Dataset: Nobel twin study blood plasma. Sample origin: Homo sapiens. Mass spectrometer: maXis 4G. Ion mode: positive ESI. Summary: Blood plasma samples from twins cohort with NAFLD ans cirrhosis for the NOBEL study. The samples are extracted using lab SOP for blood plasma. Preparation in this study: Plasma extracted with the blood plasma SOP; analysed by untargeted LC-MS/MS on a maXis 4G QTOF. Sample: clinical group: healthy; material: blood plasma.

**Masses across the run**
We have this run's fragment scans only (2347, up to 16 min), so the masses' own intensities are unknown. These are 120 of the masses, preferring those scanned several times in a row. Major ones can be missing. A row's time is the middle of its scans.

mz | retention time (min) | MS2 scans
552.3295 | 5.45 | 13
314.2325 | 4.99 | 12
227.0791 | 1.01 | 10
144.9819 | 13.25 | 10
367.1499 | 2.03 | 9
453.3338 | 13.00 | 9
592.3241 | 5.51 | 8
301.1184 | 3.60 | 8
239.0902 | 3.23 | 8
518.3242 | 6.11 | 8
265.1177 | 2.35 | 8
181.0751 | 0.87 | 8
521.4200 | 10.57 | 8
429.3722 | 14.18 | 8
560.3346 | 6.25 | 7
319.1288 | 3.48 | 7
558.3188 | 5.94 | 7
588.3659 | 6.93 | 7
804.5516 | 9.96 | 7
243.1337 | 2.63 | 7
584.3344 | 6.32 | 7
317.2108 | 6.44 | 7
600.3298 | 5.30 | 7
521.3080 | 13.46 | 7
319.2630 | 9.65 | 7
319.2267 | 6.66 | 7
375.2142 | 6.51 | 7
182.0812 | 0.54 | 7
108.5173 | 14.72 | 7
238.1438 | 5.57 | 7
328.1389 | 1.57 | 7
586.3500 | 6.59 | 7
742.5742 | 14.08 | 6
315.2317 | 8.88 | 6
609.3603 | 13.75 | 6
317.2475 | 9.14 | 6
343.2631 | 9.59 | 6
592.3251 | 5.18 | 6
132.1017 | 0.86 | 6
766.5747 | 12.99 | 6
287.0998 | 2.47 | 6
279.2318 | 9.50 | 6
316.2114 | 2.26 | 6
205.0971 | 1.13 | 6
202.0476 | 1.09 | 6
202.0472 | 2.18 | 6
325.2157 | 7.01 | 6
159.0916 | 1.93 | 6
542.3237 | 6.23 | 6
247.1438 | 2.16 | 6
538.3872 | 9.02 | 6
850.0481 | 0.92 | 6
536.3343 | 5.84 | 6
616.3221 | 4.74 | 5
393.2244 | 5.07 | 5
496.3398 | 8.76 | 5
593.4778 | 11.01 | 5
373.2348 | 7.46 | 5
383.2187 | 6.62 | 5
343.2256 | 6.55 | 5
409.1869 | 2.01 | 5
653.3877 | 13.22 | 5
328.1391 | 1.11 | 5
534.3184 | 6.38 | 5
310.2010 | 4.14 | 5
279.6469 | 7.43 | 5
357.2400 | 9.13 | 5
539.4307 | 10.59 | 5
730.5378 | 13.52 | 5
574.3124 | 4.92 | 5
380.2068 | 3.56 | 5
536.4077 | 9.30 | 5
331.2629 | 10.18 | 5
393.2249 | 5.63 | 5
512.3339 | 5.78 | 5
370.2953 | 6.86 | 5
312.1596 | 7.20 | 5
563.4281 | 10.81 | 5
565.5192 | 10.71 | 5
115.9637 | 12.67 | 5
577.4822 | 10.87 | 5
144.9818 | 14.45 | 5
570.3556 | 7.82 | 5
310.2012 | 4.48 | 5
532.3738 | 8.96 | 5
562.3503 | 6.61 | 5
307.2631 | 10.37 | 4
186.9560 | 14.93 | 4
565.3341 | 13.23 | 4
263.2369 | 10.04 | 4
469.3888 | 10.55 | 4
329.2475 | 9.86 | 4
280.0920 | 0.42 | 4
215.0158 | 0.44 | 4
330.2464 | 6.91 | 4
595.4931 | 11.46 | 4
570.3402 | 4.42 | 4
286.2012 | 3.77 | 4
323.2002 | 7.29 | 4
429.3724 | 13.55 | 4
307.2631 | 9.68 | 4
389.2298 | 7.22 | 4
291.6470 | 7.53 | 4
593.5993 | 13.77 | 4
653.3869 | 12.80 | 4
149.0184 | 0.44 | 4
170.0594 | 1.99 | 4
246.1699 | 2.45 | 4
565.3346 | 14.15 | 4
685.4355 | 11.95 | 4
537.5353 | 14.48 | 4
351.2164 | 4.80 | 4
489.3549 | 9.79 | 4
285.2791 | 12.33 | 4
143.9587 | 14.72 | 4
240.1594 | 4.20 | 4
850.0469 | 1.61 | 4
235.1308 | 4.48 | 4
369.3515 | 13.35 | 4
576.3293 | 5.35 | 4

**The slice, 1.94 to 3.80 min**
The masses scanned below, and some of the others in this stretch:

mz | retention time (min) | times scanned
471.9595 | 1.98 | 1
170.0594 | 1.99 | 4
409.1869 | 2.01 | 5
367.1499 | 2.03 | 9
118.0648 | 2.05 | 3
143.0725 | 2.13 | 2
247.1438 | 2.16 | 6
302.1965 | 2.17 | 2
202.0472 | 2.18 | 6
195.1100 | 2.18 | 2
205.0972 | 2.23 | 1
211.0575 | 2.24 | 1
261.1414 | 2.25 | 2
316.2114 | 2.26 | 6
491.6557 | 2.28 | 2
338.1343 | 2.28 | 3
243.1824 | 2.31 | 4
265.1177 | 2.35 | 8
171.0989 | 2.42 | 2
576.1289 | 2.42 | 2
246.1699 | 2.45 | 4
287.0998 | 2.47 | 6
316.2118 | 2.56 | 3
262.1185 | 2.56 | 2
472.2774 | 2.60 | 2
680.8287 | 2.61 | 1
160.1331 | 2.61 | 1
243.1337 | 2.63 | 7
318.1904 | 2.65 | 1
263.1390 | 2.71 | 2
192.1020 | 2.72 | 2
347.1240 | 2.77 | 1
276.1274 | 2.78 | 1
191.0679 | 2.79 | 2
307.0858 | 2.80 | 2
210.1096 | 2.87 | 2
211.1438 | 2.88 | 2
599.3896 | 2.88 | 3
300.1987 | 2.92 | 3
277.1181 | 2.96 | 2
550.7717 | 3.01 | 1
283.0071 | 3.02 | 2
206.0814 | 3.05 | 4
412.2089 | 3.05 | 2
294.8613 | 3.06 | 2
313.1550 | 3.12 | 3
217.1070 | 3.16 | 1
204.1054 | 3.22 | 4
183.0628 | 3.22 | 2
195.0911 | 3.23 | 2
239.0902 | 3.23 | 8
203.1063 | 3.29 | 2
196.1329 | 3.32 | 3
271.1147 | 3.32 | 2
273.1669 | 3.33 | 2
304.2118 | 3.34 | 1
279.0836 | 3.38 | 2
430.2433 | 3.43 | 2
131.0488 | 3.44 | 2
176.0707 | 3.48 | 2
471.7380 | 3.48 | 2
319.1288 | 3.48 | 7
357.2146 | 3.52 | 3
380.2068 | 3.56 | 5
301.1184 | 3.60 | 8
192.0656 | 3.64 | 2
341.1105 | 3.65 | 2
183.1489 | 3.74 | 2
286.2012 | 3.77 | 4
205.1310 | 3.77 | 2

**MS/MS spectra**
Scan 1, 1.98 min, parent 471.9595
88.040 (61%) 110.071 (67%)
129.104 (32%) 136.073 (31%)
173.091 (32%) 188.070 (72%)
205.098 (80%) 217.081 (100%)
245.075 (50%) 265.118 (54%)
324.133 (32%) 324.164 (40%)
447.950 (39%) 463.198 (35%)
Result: By mass alone: 110.071 C5H8N3+. Often a marker: 110.071 (histidine immonium); isomers are possible.

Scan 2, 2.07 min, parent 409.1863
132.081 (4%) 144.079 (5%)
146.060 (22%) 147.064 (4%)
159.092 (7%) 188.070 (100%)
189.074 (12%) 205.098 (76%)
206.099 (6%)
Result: Ion formula C22H25N4O4+; adduct and structure open. Confidence 0.99. Likely class: Indoles and derivatives.
Fragment ions:
  205.098: C11H13N2O2+
  188.070: C11H10NO2+
  159.092: C10H11N2+
  146.060: C9H8NO+
  144.079: C10H10N+
  132.081: C9H10N+

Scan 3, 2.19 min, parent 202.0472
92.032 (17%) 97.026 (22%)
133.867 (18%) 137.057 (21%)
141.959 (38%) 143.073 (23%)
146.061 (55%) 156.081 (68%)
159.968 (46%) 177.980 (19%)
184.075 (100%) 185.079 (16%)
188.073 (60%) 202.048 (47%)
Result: Not annotated.

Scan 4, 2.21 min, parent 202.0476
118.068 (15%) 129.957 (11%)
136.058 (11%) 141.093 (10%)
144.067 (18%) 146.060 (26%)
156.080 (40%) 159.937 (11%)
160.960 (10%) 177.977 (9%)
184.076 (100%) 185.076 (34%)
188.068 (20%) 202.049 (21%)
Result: Unknown.

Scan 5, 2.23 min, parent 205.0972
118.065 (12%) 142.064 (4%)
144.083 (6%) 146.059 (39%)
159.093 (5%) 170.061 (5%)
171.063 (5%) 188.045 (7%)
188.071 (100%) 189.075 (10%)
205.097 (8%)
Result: Likely Tryptophan, NC(Cc1c[nH]c2ccccc12)C(=O)O (C11H12N2O2, [M+H]+). Confidence 0.87. Likely class: Indoles and derivatives. This scan alone may not settle the call.
Fragment ions:
  205.097: C11H13N2O2+ precursor
  188.071: C11H10NO2+ (loss of NH3)
  146.059: C9H8NO+ (loss of C2H5NO)
  142.064: C10H8N+ (loss of CH5NO2)
  118.065: C8H8N+ (loss of C3H5NO2)
Possible structures for C11H12N2O2 [M+H]+ (probability):
  Tryptophan, NC(Cc1c[nH]c2ccccc12)C(=O)O 87%
  something else 13%

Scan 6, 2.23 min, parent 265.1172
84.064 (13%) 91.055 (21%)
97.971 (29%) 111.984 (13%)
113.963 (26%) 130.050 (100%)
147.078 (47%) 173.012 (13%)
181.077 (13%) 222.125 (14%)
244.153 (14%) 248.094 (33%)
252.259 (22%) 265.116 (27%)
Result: Tentative composition C13H17N2O4+. This scan alone may not settle the call.

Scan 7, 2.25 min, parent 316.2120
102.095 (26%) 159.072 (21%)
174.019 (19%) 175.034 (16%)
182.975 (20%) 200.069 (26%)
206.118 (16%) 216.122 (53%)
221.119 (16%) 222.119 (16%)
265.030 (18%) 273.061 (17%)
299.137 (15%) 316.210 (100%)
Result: Tentative composition C16H30NO5+. This scan alone may not settle the call. Some main peaks are unassigned, so the spectrum may be mixed.

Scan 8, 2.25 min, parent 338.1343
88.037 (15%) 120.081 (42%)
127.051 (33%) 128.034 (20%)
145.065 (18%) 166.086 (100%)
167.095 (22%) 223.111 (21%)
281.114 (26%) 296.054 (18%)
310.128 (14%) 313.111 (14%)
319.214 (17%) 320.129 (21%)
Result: Tentative composition C15H20N3O6+.

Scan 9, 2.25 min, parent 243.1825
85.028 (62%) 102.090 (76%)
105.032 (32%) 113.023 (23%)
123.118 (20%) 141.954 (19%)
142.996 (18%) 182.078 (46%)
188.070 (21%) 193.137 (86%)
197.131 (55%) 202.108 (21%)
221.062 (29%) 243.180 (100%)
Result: No confident match or formula.

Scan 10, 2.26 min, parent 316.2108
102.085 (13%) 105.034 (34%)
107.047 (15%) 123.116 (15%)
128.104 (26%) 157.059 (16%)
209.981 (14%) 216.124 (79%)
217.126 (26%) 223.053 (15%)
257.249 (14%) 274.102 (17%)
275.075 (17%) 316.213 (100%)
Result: By mass alone: 123.116 C9H15+.

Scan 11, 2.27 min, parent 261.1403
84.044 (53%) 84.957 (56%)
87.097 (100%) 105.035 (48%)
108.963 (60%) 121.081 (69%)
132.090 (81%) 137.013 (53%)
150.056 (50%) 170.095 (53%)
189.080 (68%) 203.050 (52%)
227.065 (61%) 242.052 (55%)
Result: By mass alone: 170.095 C12H12N+.

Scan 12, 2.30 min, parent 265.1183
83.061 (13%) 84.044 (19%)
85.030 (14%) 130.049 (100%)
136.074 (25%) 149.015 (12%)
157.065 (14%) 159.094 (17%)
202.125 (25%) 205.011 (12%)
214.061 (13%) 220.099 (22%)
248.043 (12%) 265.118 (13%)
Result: Tentatively Phenylacetylglutamine, NC(=O)CCC(NC(=O)Cc1ccccc1)C(=O)O (C13H16N2O4, [M+H]+). Confidence 0.56. Likely class: Carboxylic acids and derivatives.
Fragment ions:
  265.118: C13H17N2O4+ precursor
  214.061: C13H10O3+•
  157.065: C11H9O+
  136.074: C8H10NO+
  130.049: C5H8NO3+
  84.044: C4H6NO+
  83.061: C4H7N2+
Possible structures for C13H16N2O4 [M+H]+ (probability):
  Phenylacetylglutamine, NC(=O)CCC(NC(=O)Cc1ccccc1)C(=O)O 56%
  something else 44%

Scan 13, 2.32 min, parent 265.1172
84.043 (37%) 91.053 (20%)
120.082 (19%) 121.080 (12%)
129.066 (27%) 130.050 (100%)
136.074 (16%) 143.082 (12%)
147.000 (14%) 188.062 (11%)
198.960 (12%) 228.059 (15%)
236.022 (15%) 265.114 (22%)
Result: [M+H]+ of C13H16N2O4; a weak lead is Phenylacetylglutamine, NC(=O)CCC(NC(=O)Cc1ccccc1)C(=O)O or something close to it.

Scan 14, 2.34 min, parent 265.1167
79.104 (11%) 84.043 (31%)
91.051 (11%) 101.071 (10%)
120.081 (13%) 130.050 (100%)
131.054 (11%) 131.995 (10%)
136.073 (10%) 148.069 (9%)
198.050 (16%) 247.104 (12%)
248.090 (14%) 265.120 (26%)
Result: Tentative composition C11H18N2NaO4+. This ion alone may not settle the call. Confidence 0.56.
Fragment ions:
  247.104: C11H16N2NaO3+ (loss of H2O)
  136.073: C6H11NNaO+
  130.050: C5H8NO3+
  120.081: C8H10N+
  101.071: C4H9N2O+
  84.043: C2H7NNaO+

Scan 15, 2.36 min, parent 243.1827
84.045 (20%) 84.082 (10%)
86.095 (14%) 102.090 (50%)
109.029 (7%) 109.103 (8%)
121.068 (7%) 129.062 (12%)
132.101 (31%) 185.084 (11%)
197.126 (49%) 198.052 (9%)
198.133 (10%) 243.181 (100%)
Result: By mass alone: 132.101 C6H14NO2+.

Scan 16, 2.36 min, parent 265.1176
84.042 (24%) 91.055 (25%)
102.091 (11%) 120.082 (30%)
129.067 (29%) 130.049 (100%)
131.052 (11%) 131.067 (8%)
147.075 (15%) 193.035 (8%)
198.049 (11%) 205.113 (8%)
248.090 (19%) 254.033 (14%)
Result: Tentatively Phenylacetylglutamine, NC(=O)CCC(NC(=O)Cc1ccccc1)C(=O)O (C13H16N2O4, [M+H]+). Confidence 0.56. Likely class: Carboxylic acids and derivatives.
Fragment ions:
  147.075: C5H11N2O3+
  130.049: C5H8NO3+
  102.091: C5H12NO+
  91.055: C7H7+
Possible structures for C13H16N2O4 [M+H]+ (probability):
  Phenylacetylglutamine, NC(=O)CCC(NC(=O)Cc1ccccc1)C(=O)O 56%
  something else 44%

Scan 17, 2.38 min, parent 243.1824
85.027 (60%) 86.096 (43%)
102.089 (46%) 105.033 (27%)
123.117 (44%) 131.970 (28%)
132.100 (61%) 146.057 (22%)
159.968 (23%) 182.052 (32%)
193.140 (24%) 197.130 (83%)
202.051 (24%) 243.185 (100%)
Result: By mass alone: 123.117 C9H15+, 86.096 C5H12N+. Often a marker: 86.096 (leucine or isoleucine immonium); isomers are possible.

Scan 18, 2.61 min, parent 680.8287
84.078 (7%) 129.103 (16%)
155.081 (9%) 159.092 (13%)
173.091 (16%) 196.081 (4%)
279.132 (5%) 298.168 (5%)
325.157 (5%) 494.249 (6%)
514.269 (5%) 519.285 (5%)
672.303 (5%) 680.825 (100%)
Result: By mass alone: 173.091 C7H13N2O3+, 159.092 C10H11N2+, 155.081 C7H11N2O2+. Often a marker: 159.092 (tryptophan immonium); isomers are possible.

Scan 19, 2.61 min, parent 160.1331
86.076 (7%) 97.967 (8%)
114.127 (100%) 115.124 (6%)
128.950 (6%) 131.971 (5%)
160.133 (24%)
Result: Ion formula C8H18NO2+; adduct and structure open. Confidence 1.00.
Fragment ions:
  160.133: C8H18NO2+ precursor
  114.127: C7H16N+ (loss of CH2O2)

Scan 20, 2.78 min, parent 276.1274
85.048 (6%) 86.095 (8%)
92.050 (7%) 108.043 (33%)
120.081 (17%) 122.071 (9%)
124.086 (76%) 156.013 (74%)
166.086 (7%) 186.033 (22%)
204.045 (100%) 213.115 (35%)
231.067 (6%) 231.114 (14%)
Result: By mass alone: 124.086 C6H10N3+, 122.071 C6H8N3+.

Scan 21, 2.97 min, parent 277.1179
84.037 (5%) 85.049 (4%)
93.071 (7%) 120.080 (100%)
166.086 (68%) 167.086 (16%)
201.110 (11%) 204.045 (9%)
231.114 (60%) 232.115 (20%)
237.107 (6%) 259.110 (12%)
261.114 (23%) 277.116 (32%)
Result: C14H17N2O4+; most likely C14H16N2O4 as [M+H]+. No structure assigned. Confidence 0.93. Likely class: Carboxylic acids and derivatives.
Fragment ions:
  277.116: C14H17N2O4+ precursor
  167.086: C13H11+
  166.086: C9H12NO2+
  120.080: C8H10N+

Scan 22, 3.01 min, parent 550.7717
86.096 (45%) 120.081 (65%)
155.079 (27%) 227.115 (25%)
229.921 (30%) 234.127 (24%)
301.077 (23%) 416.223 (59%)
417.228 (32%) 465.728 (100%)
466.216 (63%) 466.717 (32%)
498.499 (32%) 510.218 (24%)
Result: By mass alone: 86.096 C5H12N+. Often a marker: 86.096 (leucine or isoleucine immonium); isomers are possible.

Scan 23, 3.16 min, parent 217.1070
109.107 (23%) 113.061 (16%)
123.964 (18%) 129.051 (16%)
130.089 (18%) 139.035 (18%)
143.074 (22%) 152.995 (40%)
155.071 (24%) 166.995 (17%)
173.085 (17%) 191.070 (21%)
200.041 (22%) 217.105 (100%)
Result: No confident match or formula.

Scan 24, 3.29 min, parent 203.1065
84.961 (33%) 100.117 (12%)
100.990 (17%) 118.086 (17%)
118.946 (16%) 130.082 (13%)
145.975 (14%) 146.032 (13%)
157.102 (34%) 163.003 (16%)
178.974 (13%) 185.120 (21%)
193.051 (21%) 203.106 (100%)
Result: Tentative composition C13H15O2+. Some main peaks are unassigned, so the spectrum may be mixed.

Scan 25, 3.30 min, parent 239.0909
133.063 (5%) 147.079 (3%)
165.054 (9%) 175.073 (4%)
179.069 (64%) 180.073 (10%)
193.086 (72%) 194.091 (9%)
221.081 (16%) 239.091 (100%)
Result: C12H15O5+; most likely C12H14O5 as [M+H]+. No structure assigned. Confidence 0.78.
Fragment ions:
  239.091: C12H15O5+ precursor
  221.081: C12H13O4+ (loss of H2O)
  193.086: C11H13O3+ (loss of CH2O2)
  179.069: C10H11O3+ (loss of C2H4O2)
  165.054: C9H9O3+ (loss of C3H6O2)
  147.079: C10H11O+ (loss of C2H4O4)
Possible structures for C12H14O5 [M+H]+ (probability):
  3-carboxy-4-methyl-5-propylene-2-furanpropanoic acid, CC=Cc1oc(CCC(=O)O)c(C(=O)O)c1C 32%
  3,4-dimethyl-5-carboxyethyl-2-furanacrylic acid, Cc1c(C=CC(=O)O)oc(CCC(=O)O)c1C 5%
  something else 63%

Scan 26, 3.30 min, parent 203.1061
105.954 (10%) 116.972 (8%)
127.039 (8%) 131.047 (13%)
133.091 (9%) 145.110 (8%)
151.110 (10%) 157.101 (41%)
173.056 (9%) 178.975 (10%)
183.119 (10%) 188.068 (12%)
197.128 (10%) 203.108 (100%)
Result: Neutral losses: CH2O2 to 157.101. By mass alone: 157.101 C12H13+.

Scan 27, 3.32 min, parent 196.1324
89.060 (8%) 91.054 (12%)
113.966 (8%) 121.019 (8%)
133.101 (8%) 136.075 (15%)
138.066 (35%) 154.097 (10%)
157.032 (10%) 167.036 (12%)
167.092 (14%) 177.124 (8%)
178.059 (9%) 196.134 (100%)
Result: Ion formula C11H18NO2+; adduct and structure open. This scan alone may not settle the call.

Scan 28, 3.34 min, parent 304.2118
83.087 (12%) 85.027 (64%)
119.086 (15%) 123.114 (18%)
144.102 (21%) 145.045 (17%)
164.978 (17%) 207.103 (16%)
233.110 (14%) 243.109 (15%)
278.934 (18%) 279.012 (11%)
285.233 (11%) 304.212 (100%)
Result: CAR 8:0;O, C15H29NO5, [M+H]+; acylcarnitine by its class-specific fragments.
Fragment ions:
  304.212: C15H30NO5+ precursor
  144.102: C7H14NO2+
  119.086: C9H11+
  85.027: C4H5O2+

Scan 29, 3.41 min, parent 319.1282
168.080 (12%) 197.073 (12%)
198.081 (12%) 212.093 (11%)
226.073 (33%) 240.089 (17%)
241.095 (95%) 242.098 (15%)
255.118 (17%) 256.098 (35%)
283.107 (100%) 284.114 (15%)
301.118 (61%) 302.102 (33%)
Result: C16H19N2O5+; most likely C16H18N2O5 as [M+H]+. No structure assigned. Confidence 0.94.
Fragment ions:
  302.102: C16H16NO5+ (loss of NH3)
  301.118: C16H17N2O4+ (loss of H2O)
  284.114: C16H16N2O3+•
  283.107: C16H15N2O3+ (loss of 2 H2O)
  240.089: C14H12N2O2+•
  226.073: C13H10N2O2+•
  212.093: C13H12N2O+•
  168.080: C12H10N+
Possible structures for C16H18N2O5 [M+H]+ (probability):
  C=CC1=C(C)C(=O)NC1(O)C=C1NC(=O)C(CCC(=O)O)=C1C 19%
  C=CC1=C(C)C(=O)NC1=CC1(O)NC(=O)C(CCC(=O)O)=C1C 8%
  C=CC1=C(C)C(O)(C=C2NC(=O)C(CCC(=O)O)=C2C)NC1=O 6%
  something else 67%

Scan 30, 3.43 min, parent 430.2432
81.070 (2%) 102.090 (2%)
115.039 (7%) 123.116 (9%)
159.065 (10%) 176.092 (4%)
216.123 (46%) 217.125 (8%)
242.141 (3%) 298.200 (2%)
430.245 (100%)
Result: C21H36NO8+; most likely C21H35NO8 as [M+H]+. No structure assigned. Confidence 0.99. Likely class: Carboxylic acids and derivatives.
Fragment ions:
  430.245: C21H36NO8+ precursor
  298.200: C16H28NO4+
  216.123: C10H18NO4+
  176.092: C7H14NO4+
  159.065: C7H11O4+
  123.116: C9H15+
  115.039: C5H7O3+
  102.090: C5H12NO+
  81.070: C6H9+
Possible structures for C21H35NO8 [M+H]+ (probability):
  COC(=O)CCC(=O)OCCN1C(C)(C)CC(OC(=O)CCC(=O)OC)CC1(C)C 55%
  something else 45%

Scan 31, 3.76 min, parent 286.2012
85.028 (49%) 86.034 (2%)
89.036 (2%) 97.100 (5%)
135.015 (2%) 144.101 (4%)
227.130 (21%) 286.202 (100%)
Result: Ion formula C15H28NO4+; adduct and structure open. Confidence 1.00. Likely class: Fatty Acyls.
Fragment ions:
  286.202: C15H28NO4+ precursor
  144.101: C7H14NO2+
  97.100: C7H13+
  85.028: C4H5O2+

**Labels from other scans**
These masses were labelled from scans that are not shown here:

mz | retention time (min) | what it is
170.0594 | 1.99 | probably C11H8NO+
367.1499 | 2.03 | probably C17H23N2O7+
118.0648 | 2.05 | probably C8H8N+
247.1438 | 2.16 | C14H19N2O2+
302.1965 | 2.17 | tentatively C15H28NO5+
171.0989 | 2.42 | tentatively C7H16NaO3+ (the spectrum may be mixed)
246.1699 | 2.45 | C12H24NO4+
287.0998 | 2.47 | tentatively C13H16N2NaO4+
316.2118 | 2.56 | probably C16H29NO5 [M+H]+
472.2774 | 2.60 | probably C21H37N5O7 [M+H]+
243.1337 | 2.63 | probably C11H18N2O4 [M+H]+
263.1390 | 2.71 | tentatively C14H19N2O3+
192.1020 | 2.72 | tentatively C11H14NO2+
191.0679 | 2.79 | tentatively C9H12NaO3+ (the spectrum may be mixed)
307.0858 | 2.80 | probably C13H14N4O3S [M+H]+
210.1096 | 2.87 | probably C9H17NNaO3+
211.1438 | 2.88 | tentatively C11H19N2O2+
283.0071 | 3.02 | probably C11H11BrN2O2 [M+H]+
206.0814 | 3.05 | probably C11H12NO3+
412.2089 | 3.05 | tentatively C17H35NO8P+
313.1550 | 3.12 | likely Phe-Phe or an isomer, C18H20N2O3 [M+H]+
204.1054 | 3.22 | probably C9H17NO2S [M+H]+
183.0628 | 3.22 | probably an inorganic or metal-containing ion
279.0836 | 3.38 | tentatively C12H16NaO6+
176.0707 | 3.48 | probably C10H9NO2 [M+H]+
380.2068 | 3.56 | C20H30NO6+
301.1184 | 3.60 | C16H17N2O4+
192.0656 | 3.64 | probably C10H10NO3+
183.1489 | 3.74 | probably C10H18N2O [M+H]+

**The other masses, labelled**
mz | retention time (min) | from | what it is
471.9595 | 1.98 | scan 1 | not assigned
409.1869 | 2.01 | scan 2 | C22H25N4O4+
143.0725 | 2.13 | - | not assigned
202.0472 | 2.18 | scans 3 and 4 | not assigned
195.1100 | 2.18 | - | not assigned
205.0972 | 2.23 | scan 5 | likely Tryptophan, C11H12N2O2 [M+H]+
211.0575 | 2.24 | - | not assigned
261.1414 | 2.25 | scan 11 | not assigned
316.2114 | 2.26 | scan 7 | tentatively C16H30NO5+ (the spectrum may be mixed)
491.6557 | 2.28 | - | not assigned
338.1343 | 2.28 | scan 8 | tentatively C15H20N3O6+
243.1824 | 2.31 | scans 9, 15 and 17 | not assigned
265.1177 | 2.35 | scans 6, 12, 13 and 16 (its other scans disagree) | tentatively Phenylacetylglutamine, C13H16N2O4 [M+H]+
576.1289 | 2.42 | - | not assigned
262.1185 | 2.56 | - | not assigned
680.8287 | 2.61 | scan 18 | not assigned
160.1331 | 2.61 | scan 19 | C8H18NO2+
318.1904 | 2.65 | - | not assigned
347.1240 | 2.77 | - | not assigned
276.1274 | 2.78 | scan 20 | not assigned
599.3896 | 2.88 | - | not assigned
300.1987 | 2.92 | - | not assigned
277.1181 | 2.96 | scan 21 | probably C14H16N2O4 [M+H]+
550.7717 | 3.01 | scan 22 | not assigned
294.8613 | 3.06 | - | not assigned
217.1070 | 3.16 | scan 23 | not assigned
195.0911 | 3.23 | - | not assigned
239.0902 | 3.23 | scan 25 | probably C12H14O5 [M+H]+
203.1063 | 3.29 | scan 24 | tentatively C13H15O2+ (the spectrum may be mixed)
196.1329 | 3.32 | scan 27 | probably C11H18NO2+
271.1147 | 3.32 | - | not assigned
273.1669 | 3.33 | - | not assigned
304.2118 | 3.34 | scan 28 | CAR 8:0;O, C15H29NO5 [M+H]+
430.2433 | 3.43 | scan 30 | probably C21H35NO8 [M+H]+
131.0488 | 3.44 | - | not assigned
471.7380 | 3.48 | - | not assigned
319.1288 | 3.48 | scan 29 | probably C16H18N2O5 [M+H]+
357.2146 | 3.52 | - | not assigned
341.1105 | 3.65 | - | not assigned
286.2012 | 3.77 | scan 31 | C15H28NO4+
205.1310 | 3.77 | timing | probably [M+Na]+ of the molecule that gives 183.1489 (C10H18N2O)

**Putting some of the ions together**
- At 3.74 min, 2 masses probably come from one molecule, C10H18N2O: 183.1489 [M+H]+ and 205.1310 [M+Na]+.